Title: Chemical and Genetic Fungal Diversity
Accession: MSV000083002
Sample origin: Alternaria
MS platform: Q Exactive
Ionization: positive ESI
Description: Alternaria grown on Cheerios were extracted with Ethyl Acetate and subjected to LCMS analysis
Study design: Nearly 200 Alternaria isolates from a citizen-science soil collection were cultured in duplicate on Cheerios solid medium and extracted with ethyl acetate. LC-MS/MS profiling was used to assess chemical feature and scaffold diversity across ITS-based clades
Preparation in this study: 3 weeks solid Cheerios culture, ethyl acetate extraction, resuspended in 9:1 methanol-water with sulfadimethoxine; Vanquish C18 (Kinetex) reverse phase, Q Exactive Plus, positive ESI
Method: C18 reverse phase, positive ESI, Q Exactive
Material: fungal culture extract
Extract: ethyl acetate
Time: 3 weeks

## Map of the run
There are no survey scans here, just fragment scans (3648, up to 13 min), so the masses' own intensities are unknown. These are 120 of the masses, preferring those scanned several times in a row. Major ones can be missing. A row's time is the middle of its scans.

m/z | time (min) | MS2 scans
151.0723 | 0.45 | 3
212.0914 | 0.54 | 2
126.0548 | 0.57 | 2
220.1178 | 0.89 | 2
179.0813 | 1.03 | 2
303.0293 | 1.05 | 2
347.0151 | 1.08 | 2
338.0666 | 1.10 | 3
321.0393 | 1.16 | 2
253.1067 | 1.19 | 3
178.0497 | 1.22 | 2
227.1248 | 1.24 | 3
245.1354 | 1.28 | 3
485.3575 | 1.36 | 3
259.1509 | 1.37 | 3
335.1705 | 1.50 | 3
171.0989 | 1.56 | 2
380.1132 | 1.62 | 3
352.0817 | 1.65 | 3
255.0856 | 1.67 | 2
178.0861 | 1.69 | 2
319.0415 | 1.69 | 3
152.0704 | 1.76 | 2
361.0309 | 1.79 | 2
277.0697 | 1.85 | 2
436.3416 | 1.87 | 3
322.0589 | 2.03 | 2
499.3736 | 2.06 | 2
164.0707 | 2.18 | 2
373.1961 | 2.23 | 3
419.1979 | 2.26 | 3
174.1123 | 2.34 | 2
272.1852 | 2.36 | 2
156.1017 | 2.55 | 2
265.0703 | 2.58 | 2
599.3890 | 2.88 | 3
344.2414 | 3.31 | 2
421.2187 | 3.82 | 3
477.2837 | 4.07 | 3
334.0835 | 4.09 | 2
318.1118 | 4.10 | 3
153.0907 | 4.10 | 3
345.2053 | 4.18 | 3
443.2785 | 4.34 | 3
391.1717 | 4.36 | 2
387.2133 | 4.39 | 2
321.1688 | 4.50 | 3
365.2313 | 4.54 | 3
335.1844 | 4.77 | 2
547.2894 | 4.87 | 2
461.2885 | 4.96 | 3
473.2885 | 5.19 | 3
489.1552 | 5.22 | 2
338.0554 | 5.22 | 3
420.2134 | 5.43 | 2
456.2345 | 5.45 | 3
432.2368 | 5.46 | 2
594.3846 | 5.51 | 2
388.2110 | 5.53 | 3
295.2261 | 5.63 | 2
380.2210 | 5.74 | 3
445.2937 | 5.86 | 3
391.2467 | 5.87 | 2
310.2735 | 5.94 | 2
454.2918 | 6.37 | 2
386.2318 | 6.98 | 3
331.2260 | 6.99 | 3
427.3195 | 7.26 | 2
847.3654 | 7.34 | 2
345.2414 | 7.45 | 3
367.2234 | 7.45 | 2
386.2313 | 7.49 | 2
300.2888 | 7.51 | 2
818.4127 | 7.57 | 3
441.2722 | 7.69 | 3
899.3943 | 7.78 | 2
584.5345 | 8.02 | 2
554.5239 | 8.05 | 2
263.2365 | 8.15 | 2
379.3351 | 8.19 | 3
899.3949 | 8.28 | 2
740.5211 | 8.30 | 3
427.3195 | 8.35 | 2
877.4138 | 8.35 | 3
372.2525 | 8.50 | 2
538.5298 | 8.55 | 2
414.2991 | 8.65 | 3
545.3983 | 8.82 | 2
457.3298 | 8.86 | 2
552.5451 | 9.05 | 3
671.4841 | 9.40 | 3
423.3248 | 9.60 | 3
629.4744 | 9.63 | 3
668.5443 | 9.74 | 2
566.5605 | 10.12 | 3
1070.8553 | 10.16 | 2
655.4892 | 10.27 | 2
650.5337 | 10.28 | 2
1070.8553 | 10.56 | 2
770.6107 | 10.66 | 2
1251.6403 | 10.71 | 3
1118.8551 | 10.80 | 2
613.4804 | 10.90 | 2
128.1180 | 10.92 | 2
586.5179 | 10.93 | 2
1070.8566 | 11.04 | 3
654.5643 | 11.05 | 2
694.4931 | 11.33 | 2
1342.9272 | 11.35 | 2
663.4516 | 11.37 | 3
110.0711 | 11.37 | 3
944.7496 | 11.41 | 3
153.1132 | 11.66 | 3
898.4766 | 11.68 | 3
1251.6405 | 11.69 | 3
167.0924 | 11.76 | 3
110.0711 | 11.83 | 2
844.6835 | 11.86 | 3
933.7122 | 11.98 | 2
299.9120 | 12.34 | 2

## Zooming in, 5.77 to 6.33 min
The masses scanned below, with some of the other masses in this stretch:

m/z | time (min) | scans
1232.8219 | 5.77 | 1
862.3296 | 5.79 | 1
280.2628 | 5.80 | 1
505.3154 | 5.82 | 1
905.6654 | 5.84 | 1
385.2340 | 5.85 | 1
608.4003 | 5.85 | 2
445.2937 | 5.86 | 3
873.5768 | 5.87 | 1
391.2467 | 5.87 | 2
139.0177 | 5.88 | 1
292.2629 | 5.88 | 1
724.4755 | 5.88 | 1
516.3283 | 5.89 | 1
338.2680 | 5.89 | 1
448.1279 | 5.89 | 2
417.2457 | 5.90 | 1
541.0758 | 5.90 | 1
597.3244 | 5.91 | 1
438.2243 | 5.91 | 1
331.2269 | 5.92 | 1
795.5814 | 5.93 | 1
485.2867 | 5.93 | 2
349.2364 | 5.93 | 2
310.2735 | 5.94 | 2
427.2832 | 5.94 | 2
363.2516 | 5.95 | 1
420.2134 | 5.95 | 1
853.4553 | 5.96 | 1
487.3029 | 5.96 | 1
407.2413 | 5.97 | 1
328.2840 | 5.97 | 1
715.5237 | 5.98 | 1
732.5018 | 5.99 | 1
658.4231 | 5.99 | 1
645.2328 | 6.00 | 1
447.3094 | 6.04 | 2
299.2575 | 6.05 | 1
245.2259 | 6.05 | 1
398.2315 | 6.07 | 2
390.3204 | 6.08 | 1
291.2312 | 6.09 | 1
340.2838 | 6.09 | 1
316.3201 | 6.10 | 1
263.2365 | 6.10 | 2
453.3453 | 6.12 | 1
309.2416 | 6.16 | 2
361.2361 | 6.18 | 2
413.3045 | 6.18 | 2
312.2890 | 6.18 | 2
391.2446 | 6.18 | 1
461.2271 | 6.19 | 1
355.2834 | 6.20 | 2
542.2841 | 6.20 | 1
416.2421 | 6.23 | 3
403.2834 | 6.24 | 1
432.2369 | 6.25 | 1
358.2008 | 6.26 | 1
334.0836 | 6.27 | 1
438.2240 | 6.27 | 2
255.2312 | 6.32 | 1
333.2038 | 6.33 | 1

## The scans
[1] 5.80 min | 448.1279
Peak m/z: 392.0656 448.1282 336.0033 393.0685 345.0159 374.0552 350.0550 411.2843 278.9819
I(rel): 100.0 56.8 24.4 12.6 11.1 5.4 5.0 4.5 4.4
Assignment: Likely metal adduct ion.

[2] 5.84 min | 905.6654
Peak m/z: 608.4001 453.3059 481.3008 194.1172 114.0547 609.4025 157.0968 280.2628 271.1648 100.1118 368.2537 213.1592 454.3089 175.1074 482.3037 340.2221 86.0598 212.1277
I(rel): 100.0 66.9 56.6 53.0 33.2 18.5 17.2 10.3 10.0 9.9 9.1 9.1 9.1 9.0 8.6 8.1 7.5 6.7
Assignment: Small ions: 157.0968 C7H13N2O2+, 114.0547 C5H8NO2+, 100.1118 C6H14N+, 86.0598 C4H8NO+.

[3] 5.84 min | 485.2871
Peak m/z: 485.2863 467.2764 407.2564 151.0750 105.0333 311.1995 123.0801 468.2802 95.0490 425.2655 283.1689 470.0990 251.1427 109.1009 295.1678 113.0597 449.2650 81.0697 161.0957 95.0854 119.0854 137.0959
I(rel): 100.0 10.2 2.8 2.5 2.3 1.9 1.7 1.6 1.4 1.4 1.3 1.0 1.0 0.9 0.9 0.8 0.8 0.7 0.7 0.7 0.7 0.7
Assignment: Ion C27H42NaO6+, likely [M+Na]+ of C27H42O6; structure open.

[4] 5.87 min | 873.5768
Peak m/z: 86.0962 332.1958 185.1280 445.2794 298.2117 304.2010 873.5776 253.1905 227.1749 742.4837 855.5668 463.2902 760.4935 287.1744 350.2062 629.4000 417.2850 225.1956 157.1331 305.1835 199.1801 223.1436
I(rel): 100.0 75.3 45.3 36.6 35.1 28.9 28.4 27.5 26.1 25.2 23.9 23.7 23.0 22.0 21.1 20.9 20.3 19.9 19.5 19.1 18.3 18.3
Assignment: Mass differences fit H2O to 855.5668. Small ions: 157.1331 C8H17N2O+, 86.0962 C5H12N+.

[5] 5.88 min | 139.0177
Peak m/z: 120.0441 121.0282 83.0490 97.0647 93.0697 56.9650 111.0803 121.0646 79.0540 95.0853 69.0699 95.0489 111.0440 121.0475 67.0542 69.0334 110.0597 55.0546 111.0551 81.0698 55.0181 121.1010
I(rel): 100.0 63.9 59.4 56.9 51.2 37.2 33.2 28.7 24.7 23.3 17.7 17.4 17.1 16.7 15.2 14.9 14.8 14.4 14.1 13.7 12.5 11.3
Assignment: Small ions: 55.0546 C4H7+.

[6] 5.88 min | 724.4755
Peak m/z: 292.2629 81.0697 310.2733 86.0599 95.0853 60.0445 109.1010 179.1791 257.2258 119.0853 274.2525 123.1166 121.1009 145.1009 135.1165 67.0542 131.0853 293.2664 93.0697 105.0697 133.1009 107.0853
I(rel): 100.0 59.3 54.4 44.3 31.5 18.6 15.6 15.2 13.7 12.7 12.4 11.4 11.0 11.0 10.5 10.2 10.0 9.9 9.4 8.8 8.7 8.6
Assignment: Candidate ion formulas, none certain: C43H66NO8+ 0.34. Small ions: 109.1010 C8H13+, 95.0853 C7H11+, 86.0599 C4H8NO+, 81.0697 C6H9+, 60.0445 C2H6NO+.

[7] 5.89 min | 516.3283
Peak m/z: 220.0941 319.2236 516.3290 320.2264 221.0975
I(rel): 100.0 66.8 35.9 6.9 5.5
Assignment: Ion C28H47NNaO6+, likely [M+Na]+ of C28H47NO6; structure open.

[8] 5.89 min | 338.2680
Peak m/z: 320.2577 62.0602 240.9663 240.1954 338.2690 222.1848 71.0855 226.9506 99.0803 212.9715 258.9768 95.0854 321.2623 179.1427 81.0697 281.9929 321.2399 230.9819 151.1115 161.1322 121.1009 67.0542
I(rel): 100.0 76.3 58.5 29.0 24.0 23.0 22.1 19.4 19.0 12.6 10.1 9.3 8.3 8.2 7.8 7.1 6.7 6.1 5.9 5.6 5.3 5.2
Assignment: Likely the lipid NAE 18:3;O (C20H35NO3, [M+H]+).

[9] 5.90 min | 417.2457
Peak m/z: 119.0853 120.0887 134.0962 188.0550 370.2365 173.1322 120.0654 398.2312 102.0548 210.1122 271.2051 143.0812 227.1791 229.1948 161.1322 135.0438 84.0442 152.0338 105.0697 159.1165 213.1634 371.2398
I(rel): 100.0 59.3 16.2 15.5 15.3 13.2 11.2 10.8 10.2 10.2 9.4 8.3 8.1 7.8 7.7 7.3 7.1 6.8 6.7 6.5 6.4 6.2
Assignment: Ion C24H34NO5+, likely [M+H]+ of C24H33NO5; structure open. What was isolated is the M+1 isotope of that ion.

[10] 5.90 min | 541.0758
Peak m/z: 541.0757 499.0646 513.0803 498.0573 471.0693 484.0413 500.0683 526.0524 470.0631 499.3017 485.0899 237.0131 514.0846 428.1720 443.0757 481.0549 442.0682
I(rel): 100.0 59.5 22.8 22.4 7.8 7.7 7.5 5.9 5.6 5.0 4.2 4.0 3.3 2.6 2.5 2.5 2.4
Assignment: Ion C29H17O11+, likely [M+H]+ of C29H16O11; structure open.

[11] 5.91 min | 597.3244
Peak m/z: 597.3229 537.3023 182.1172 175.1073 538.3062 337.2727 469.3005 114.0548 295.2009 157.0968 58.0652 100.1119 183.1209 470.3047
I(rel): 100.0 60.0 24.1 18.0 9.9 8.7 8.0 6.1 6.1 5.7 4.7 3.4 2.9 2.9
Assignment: Ion C29H50NaO11+, likely [M+Na]+ of C29H50O11; structure open. This scan alone may not settle the call.

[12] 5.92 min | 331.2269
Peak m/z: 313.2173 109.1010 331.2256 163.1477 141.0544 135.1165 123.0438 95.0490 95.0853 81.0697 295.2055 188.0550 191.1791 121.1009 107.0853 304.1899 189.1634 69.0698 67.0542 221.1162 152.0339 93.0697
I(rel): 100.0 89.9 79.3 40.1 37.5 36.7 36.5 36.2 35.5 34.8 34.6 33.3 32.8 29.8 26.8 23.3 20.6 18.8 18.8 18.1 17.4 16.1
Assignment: Ion C21H31O3+, likely [M+H]+ of C21H30O3; structure open. Class: Prenol lipids.

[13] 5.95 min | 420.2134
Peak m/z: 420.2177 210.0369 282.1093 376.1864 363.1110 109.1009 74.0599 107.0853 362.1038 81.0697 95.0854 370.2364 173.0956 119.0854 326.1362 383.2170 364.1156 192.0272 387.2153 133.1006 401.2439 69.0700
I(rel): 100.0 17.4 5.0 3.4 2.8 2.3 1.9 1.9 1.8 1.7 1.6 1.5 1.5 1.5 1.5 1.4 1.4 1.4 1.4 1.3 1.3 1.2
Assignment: Small ions: 109.1009 C8H13+, 107.0853 C8H11+, 95.0854 C7H11+, 81.0697 C6H9+, 74.0599 C3H8NO+.

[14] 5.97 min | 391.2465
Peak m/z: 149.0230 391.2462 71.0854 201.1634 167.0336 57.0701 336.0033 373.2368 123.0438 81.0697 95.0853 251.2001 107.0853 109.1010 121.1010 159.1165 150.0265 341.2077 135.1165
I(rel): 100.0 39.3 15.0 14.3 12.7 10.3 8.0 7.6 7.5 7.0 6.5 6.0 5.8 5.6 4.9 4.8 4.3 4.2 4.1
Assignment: Composition C23H35O5+; not identified further. This scan alone may not settle the call.

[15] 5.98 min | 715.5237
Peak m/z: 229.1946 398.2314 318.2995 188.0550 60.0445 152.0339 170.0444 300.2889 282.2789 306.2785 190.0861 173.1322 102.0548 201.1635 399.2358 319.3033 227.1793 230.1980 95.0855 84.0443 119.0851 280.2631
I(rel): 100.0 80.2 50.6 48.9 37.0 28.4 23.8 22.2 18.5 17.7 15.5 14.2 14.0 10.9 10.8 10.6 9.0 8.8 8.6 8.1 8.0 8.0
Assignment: Candidate ion formulas, none certain: C42H71N2O7+ 0.34. Small ions: 173.1322 C13H17+, 170.0444 C7H8NO4+, 102.0548 C4H8NO2+, 95.0855 C7H11+, 60.0445 C2H6NO+.

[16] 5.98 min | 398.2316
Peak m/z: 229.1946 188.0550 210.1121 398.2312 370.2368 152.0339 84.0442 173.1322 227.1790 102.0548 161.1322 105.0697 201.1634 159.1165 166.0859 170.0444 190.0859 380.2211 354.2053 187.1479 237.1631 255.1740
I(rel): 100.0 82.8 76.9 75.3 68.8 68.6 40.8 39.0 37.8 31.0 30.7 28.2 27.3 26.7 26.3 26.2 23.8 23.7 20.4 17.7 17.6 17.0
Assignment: Ion C24H32NO4+, likely [M+H]+ of C24H31NO4; structure open. Class: Pyrrolines.
Chance of each structure for C24H31NO4 [M+H]+: Altercrasin E, CC=CC1C=C2C=CC3CC(C)CCC3C2(C)C(=O)C12C(=O)NC(C(C)O)C2=O (15%) | CC=CC=CC1C=CC2CC(C)C=CC2C1(C)C(O)=C1C(=O)NC(C(C)O)C1=O (in silico) (10%) | something else (75%)

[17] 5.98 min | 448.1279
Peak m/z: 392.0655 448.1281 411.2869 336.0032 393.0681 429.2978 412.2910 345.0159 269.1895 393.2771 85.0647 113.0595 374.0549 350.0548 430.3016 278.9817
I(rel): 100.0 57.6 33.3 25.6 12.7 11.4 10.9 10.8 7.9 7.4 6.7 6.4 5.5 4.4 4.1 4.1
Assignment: Likely metal adduct ion.

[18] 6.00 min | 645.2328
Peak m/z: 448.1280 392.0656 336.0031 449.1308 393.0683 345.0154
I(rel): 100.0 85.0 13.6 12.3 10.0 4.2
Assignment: Tentative composition C33H39O13+. What was isolated is the M+2 isotope of that ion.

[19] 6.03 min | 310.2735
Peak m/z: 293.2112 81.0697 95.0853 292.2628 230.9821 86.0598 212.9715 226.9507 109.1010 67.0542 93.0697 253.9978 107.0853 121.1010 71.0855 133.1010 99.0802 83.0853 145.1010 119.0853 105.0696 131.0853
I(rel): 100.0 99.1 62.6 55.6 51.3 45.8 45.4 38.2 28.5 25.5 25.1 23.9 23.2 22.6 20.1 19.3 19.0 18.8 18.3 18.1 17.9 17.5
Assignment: Fragment formulas: 292.2628 C19H34NO+, 95.0853 C7H11+, 86.0598 C4H8NO+, 81.0697 C6H9+. Composition C19H36NO2+; not identified further.

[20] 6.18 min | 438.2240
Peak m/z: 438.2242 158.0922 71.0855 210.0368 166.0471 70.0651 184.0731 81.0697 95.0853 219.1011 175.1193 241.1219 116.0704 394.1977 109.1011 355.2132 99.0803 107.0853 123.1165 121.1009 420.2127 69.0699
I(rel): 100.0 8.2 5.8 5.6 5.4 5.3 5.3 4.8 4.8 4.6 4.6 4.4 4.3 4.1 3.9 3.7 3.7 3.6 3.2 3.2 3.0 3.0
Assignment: Mass differences fit H2O to 420.2127. Small ions: 158.0922 C6H12N3O2+, 95.0853 C7H11+, 81.0697 C6H9+, 71.0855 C5H11+, 70.0651 C4H8N+.

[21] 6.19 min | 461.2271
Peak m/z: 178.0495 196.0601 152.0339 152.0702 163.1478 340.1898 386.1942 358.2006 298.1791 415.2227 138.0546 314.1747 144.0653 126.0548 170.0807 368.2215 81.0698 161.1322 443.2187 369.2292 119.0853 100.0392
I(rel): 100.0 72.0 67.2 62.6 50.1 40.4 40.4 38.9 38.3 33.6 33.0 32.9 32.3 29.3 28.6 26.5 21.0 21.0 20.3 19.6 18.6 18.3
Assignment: Tentative composition C24H33N2O7+.

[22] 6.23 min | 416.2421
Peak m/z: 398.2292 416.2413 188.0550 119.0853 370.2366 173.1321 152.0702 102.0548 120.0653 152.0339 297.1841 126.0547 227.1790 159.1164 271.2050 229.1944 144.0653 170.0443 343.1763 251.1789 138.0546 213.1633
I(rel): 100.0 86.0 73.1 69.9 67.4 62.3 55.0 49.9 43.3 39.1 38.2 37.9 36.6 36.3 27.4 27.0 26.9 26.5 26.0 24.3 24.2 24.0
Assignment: Fragments: 188.0550 C7H10NO5+, 119.0853 C9H11+. Ion C24H34NO5+, likely [M+H]+ of C24H33NO5; structure open.

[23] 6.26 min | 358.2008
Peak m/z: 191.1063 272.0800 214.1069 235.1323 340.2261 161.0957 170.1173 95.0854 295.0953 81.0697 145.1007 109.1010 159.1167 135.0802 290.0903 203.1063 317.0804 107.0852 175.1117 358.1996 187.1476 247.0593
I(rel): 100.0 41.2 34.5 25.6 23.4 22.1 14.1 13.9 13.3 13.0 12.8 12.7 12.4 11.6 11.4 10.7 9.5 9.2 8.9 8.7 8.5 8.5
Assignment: Fragment formulas: 235.1323 C14H19O3+, 214.1069 C10H16NO4+, 191.1063 C12H15O2+, 170.1173 C9H16NO2+, 161.0957 C11H13O+, 95.0854 C7H11+. Composition C21H28NO4+; not identified further. Class: Benzene and substituted derivatives.

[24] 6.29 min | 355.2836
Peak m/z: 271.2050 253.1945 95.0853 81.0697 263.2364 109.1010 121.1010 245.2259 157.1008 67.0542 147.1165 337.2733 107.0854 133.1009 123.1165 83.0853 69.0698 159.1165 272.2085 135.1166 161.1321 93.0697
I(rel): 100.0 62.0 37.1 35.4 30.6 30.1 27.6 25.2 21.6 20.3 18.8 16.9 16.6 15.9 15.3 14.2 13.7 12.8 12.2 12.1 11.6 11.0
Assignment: Peaks explained: 271.2050 C19H27O+, 253.1945 C19H25+, 95.0853 C7H11+. Ion C21H39O4+, likely [M+H]+ of C21H38O4; structure open.

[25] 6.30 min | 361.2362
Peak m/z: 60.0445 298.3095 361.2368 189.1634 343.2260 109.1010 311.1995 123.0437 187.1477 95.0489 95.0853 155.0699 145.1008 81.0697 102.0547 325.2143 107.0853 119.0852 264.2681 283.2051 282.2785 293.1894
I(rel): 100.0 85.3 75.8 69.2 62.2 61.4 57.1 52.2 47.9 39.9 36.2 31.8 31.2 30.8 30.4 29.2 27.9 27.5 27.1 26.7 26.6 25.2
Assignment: Composition C22H33O4+; not identified further. Class: Prenol lipids.

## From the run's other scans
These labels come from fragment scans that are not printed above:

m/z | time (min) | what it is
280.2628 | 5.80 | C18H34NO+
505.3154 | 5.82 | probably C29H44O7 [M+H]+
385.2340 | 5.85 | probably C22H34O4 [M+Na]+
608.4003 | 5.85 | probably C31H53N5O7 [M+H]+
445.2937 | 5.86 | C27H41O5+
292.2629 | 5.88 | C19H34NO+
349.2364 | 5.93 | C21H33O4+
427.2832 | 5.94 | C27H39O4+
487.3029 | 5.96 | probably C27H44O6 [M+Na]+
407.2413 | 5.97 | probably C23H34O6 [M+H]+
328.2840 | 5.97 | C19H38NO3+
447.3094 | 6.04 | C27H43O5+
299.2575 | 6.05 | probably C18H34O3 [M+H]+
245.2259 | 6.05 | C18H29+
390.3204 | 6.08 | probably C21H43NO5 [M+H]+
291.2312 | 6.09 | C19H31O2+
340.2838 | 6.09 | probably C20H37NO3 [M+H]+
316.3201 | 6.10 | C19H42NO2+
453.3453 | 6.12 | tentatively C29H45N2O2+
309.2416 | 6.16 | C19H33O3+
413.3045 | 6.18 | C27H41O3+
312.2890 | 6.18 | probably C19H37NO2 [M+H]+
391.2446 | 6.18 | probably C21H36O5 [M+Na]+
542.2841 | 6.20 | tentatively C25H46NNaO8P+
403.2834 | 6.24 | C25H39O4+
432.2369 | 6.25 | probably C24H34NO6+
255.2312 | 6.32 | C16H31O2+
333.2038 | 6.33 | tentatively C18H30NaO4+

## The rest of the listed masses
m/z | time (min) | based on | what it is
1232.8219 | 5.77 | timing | probably [2M+NH4]+ of the molecule that gives 608.4003 (C31H53N5O7)
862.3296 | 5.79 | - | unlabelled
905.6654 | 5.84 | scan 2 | unlabelled
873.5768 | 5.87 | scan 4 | unlabelled
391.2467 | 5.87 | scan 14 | probably C23H35O5+
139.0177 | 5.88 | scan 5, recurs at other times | unlabelled (perhaps background, or a peak's tail)
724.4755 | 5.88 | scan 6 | unlabelled
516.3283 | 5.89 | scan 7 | probably C28H47NO6 [M+Na]+
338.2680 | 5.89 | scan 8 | likely NAE 18:3;O, C20H35NO3 [M+H]+
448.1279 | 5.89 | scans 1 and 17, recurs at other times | probably a metal adduct ion (perhaps background, or a peak's tail)
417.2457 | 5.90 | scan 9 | perhaps an isotope peak of C24H34NO5+
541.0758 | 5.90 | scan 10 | probably C29H16O11 [M+H]+
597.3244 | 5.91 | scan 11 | probably C29H50O11 [M+Na]+
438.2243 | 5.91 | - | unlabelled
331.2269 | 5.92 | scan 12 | probably C21H30O3 [M+H]+
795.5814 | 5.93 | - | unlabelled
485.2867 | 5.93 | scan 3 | probably C27H42O6 [M+Na]+
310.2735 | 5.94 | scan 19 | C19H36NO2+
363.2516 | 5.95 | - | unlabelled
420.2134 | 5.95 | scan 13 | unlabelled
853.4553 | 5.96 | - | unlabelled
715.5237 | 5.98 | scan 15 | unlabelled
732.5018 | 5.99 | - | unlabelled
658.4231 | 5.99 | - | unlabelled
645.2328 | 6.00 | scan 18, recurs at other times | perhaps an isotope peak of C33H39O13+ (perhaps background, or a peak's tail)
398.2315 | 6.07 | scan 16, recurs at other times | probably C24H31NO4 [M+H]+ (perhaps background, or a peak's tail)
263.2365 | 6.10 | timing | probably [M+H-2H2O]+ of the molecule that gives 299.2575 (C18H34O3)
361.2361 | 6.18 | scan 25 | C22H33O4+
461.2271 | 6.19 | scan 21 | tentatively C24H33N2O7+
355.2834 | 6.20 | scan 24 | probably C21H38O4 [M+H]+
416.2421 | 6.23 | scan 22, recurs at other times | probably C24H33NO5 [M+H]+ (perhaps background, or a peak's tail)
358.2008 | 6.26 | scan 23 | C21H28NO4+
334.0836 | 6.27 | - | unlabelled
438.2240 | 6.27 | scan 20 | unlabelled

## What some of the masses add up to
- At 5.85 min, 2 masses probably come from one molecule, C31H53N5O7: 608.4003 [M+H]+ and 1232.8219 [2M+NH4]+.
- At 6.05 min, 2 masses probably come from one molecule, C18H34O3: 299.2575 [M+H]+ and 263.2365 [M+H-2H2O]+.